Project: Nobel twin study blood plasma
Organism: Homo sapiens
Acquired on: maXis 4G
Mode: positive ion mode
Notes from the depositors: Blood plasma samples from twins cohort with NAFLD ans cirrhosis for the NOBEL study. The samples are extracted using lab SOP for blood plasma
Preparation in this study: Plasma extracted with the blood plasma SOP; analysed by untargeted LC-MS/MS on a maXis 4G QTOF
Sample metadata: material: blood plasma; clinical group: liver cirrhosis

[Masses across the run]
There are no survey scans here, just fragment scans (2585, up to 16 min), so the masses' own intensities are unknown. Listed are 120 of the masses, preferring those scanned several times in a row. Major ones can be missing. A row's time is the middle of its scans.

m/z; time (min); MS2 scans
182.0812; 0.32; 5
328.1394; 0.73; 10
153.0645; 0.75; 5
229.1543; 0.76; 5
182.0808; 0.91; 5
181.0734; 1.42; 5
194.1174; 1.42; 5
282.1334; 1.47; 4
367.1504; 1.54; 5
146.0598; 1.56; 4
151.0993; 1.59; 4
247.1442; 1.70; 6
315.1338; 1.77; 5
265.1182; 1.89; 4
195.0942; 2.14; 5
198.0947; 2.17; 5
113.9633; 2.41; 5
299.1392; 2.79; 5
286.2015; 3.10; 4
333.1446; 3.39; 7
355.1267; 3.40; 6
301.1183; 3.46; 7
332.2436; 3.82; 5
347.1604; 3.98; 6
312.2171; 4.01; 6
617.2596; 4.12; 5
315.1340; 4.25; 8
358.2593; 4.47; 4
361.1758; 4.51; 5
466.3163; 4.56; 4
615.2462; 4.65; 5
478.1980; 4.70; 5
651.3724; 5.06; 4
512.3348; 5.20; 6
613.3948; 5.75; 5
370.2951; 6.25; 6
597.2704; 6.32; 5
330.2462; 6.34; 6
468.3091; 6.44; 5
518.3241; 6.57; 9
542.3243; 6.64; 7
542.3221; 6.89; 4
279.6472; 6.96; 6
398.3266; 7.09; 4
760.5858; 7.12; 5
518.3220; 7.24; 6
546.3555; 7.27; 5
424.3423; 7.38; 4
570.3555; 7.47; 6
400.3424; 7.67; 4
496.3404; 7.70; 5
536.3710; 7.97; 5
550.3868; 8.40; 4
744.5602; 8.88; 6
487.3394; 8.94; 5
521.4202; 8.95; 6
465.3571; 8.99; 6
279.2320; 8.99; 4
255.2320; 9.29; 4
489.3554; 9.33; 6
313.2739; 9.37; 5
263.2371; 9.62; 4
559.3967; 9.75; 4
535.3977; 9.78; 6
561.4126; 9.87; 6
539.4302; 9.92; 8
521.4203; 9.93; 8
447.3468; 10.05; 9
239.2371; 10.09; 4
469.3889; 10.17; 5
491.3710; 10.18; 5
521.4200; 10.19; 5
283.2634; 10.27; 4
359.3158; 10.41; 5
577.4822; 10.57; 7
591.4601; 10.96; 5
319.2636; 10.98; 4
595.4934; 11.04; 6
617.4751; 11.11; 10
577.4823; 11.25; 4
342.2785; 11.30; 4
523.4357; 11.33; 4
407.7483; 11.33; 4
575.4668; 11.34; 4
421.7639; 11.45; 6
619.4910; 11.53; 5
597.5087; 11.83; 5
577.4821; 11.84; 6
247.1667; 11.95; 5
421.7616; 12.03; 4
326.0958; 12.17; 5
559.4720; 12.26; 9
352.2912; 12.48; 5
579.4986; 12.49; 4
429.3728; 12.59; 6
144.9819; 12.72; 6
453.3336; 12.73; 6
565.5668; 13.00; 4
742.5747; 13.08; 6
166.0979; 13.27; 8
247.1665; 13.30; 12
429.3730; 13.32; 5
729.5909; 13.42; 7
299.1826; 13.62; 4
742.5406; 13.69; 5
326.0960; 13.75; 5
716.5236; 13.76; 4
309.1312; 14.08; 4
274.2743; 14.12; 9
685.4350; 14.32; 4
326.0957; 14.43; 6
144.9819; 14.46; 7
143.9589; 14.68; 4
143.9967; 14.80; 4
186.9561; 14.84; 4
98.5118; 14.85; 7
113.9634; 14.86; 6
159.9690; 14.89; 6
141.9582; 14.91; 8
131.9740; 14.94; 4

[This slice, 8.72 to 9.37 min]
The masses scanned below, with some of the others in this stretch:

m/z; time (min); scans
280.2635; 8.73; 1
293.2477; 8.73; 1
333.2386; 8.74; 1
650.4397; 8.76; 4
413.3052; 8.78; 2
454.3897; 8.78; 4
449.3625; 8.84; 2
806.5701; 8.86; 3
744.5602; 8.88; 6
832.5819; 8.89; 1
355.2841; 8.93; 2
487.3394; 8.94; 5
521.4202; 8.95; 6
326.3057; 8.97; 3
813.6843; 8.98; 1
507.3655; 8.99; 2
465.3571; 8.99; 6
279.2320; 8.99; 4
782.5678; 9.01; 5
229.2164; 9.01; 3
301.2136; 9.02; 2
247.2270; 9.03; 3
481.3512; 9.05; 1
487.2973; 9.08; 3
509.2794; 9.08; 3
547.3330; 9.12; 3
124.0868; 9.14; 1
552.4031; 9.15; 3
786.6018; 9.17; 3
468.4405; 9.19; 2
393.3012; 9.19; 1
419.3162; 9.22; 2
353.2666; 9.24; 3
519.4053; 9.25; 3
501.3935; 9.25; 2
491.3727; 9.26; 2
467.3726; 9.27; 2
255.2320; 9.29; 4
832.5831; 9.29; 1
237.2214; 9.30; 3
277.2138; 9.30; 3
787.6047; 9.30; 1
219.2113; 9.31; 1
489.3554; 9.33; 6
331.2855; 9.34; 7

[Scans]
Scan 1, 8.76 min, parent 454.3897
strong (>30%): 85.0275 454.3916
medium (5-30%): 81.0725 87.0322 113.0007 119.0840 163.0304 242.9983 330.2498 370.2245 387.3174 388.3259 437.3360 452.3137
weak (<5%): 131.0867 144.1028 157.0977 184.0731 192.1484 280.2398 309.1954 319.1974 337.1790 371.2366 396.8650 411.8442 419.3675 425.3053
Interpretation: [M+H]+ of CAR 20:1, C27H51NO4 (rule-based lipid annotation).

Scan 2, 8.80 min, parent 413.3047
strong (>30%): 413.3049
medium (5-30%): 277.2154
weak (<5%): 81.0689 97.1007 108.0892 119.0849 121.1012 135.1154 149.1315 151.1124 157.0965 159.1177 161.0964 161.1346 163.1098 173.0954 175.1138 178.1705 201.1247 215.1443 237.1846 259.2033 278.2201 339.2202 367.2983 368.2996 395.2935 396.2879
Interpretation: Fragments: 395.2935 C27H39O2+, 367.2983 C26H39O+, 277.2154 C18H29O2+, 173.0954 C12H13O+, 121.1012 C9H13+, 119.0849 C9H11+. The ion is C27H41O3+.
Possible structures for C27H40O3 [M+H]+ (probability):
Calcipotriol, C=C1C(=CC=C2CCCC3(C)C2CCC3C(C)C=CC(O)C2CC2)CC(O)CC1O, p=0.25
CC(CCC1OC1(C)C)C1CCC2C3C4OC4C4=CC(=O)CCC4(C)C3CCC12C, p=0.06
CC(C)C(=O)CCC(C)C1CCC2C3C4OC4C4=CC(=O)CCC4(C)C3CCC12C, p=0.04
something else, p=0.65

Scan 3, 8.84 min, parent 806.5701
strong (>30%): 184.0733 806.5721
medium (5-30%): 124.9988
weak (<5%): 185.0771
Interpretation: Fragments are those of a phosphatidylcholine. Mass fits PC 38:6, C46H80NO8P, as [M+H]+.

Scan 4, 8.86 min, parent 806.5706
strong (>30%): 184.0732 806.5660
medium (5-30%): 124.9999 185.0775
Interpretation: Peaks explained: 184.0732 C5H15NO4P+, 124.9999 C2H6O4P+. Level 3: PC 38:6 | C46H80NO8P | [M+H]+.

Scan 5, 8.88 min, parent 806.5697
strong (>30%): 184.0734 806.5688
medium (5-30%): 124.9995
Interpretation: Fragment formulas: 184.0734 C5H15NO4P+, 124.9995 C2H6O4P+. [M+H]+ of PC 38:6, C46H80NO8P (rule-based lipid annotation).

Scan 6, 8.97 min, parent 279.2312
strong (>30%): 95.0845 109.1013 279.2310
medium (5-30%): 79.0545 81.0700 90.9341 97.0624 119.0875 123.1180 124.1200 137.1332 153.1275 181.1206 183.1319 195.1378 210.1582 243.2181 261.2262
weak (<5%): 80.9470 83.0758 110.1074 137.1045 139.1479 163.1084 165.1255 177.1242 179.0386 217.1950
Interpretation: Assigned ions: 109.1013 C8H13+, 95.0845 C7H11+, 81.0700 C6H9+. The ion is C18H31O2+.

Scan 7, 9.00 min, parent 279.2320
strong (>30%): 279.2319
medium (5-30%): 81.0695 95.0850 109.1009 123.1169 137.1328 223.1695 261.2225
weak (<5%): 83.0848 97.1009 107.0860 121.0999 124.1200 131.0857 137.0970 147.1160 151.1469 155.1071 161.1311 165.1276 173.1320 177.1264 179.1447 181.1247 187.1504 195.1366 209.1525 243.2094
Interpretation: Peaks explained: 123.1169 C9H15+, 109.1009 C8H13+, 95.0850 C7H11+, 81.0695 C6H9+. The ion is C18H31O2+. Likely class: Fatty Acyls.

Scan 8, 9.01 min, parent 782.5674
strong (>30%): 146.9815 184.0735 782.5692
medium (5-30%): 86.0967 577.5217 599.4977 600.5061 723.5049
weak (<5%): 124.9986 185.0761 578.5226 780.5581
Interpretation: Assigned ions: 146.9815 C2H5NaO4P+, 86.0967 C5H12N+. The ion is C42H82NNaO8P+.

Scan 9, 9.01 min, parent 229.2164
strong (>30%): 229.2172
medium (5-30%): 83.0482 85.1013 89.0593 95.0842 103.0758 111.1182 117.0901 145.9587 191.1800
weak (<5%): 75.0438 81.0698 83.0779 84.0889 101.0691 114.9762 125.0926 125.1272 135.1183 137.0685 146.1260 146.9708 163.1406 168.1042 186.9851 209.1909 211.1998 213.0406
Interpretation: Assigned ions: 117.0901 C6H13O2+, 103.0758 C5H11O2+, 85.1013 C6H13+, 83.0482 C5H7O+. Ion C14H29O2+, likely [M+H]+ of C14H28O2; structure open.
Possible structures for C14H28O2 [M+H]+ (probability):
Ethyl dodecanoate, CCCCCCCCCCCC(=O)OCC, p=0.34
Dodecyl acetate, CCCCCCCCCCCCOC(C)=O, p=0.09
Myristic acid, CCCCCCCCCCCCCC(=O)O, p=0.07
something else, p=0.50

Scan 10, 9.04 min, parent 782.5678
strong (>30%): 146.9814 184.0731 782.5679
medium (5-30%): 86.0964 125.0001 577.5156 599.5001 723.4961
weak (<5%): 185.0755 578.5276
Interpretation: Peaks explained: 599.5001 C37H68NaO4+, 146.9814 C2H5NaO4P+, 86.0964 C5H12N+. The ion is C42H82NNaO8P+.

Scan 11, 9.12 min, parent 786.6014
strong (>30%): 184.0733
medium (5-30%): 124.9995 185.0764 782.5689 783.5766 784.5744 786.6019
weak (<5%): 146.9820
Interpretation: The ion is C44H85NO8P+. This scan alone may not settle the call.

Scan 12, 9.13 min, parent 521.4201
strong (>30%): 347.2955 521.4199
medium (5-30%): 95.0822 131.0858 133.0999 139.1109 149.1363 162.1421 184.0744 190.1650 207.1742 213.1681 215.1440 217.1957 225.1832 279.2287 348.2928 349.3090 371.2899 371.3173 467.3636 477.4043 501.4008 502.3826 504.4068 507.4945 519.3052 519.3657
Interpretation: Assigned product ions: 349.3090 C23H41O2+, 217.1957 C16H25+, 207.1742 C14H23O+, 139.1109 C9H15O+, 131.0858 C10H11+. Best ion formula, uncertain: C32H57O5+.

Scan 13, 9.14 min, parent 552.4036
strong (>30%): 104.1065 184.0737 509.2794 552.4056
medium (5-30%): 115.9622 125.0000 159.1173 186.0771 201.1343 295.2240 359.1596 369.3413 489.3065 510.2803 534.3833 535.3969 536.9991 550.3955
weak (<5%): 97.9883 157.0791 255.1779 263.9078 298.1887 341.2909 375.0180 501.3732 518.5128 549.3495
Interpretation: Assigned ions: 184.0737 C5H15NO4P+, 104.1065 C5H14NO+. Fragments are those of a lysophosphatidylcholine. Mass fits LPC 20:0, C28H58NO7P, as [M+H]+.

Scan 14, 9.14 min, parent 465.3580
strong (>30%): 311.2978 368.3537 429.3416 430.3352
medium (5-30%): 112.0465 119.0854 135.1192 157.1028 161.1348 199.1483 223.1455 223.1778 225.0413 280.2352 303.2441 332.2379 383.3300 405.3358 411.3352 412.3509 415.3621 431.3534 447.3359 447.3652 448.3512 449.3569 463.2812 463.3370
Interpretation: Best ion formula, uncertain: C28H49O5+. This scan alone may not settle the call. Much of the strong signal is not assigned to this ion.

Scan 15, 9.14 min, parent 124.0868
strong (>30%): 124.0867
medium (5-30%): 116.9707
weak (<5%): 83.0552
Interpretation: Best ion formula, uncertain: C6H10N3+. This scan alone may not settle the call.

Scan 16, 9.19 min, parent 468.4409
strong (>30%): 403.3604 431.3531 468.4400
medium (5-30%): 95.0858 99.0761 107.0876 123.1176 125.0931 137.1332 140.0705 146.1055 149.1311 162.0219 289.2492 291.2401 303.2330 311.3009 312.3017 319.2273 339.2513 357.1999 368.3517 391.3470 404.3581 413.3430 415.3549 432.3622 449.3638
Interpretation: Best ion formula, uncertain: C29H58NO3+. This scan alone may not settle the call. Much of the strong signal is not assigned to this ion.

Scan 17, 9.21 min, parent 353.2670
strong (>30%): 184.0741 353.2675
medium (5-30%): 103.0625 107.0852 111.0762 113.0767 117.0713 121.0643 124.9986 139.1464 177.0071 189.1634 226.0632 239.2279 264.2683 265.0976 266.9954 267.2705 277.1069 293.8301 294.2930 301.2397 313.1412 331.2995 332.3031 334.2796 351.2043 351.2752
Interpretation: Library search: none. Formula: undetermined. By mass alone: 121.0643 C8H9O+, 107.0852 C8H11+.

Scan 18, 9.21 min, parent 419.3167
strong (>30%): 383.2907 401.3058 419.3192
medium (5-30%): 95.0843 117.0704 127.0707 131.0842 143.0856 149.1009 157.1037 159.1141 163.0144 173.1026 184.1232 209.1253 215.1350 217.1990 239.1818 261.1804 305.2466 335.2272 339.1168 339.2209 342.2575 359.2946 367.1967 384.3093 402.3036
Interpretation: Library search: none. Formula: undetermined. Neutral losses: H2O to 401.3058, C2H4O2 to 359.2946. By mass alone: 143.0856 C11H11+.

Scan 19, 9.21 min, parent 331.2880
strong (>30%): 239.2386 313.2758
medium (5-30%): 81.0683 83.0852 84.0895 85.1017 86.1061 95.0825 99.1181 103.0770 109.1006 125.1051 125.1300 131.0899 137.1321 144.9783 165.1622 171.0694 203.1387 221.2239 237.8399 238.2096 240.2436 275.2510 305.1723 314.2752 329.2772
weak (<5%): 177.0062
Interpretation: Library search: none. Formula: undetermined. Neutral losses: H2O to 313.2758. By mass alone: 109.1006 C8H13+, 83.0852 C6H11+.

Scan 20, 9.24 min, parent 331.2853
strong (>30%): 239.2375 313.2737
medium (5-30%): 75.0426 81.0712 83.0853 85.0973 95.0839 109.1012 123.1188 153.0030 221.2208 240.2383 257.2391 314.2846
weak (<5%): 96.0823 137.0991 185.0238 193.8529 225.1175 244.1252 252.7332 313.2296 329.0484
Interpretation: Ion C19H39O4+, likely [M+H]+ of C19H38O4; structure open. This scan alone may not settle the call.

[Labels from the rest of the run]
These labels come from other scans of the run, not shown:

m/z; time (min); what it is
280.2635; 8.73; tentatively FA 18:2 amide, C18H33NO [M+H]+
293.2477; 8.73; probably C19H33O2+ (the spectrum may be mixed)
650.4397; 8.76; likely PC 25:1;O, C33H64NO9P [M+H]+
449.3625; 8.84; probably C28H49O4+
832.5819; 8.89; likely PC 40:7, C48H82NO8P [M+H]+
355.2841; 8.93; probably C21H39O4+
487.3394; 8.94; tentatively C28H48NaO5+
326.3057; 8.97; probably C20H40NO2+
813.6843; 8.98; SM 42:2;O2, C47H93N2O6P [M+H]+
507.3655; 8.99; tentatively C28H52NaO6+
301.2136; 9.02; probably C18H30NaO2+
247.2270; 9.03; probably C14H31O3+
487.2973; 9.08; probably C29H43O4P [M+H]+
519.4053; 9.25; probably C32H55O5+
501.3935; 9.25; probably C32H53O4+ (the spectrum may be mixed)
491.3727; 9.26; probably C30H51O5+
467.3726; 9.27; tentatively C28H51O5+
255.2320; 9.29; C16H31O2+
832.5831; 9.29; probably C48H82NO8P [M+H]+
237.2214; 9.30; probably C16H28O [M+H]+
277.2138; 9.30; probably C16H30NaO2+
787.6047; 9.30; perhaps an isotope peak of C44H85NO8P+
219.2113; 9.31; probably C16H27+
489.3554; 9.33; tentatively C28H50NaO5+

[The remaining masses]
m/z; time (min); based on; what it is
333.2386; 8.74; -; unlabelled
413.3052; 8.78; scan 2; C27H41O3+
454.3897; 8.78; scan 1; CAR 20:1, C27H51NO4 [M+H]+
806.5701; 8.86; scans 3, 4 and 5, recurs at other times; PC 38:6, C46H80NO8P [M+H]+ (perhaps background, or a peak's tail)
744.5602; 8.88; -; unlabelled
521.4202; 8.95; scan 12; tentatively C32H57O5+
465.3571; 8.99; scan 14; tentatively C28H49O5+ (the spectrum may be mixed)
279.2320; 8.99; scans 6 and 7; C18H31O2+
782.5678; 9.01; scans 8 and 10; C42H82NNaO8P+
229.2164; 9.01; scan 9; probably C14H28O2 [M+H]+
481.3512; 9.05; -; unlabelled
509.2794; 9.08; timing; probably [M+Na]+ of the molecule that gives 487.2973 (C29H43O4P)
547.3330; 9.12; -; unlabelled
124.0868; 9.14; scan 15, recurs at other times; tentatively C6H10N3+ (perhaps background, or a peak's tail)
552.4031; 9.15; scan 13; LPC 20:0, C28H58NO7P [M+H]+
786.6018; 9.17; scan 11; probably C44H85NO8P+
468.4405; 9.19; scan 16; tentatively C29H58NO3+ (the spectrum may be mixed)
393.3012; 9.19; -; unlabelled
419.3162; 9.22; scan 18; unlabelled
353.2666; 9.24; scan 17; unlabelled
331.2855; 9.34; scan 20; probably C19H38O4 [M+H]+

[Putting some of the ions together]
- At 9.08 min, 2 masses probably come from one molecule, C29H43O4P: 487.2973 [M+H]+ and 509.2794 [M+Na]+.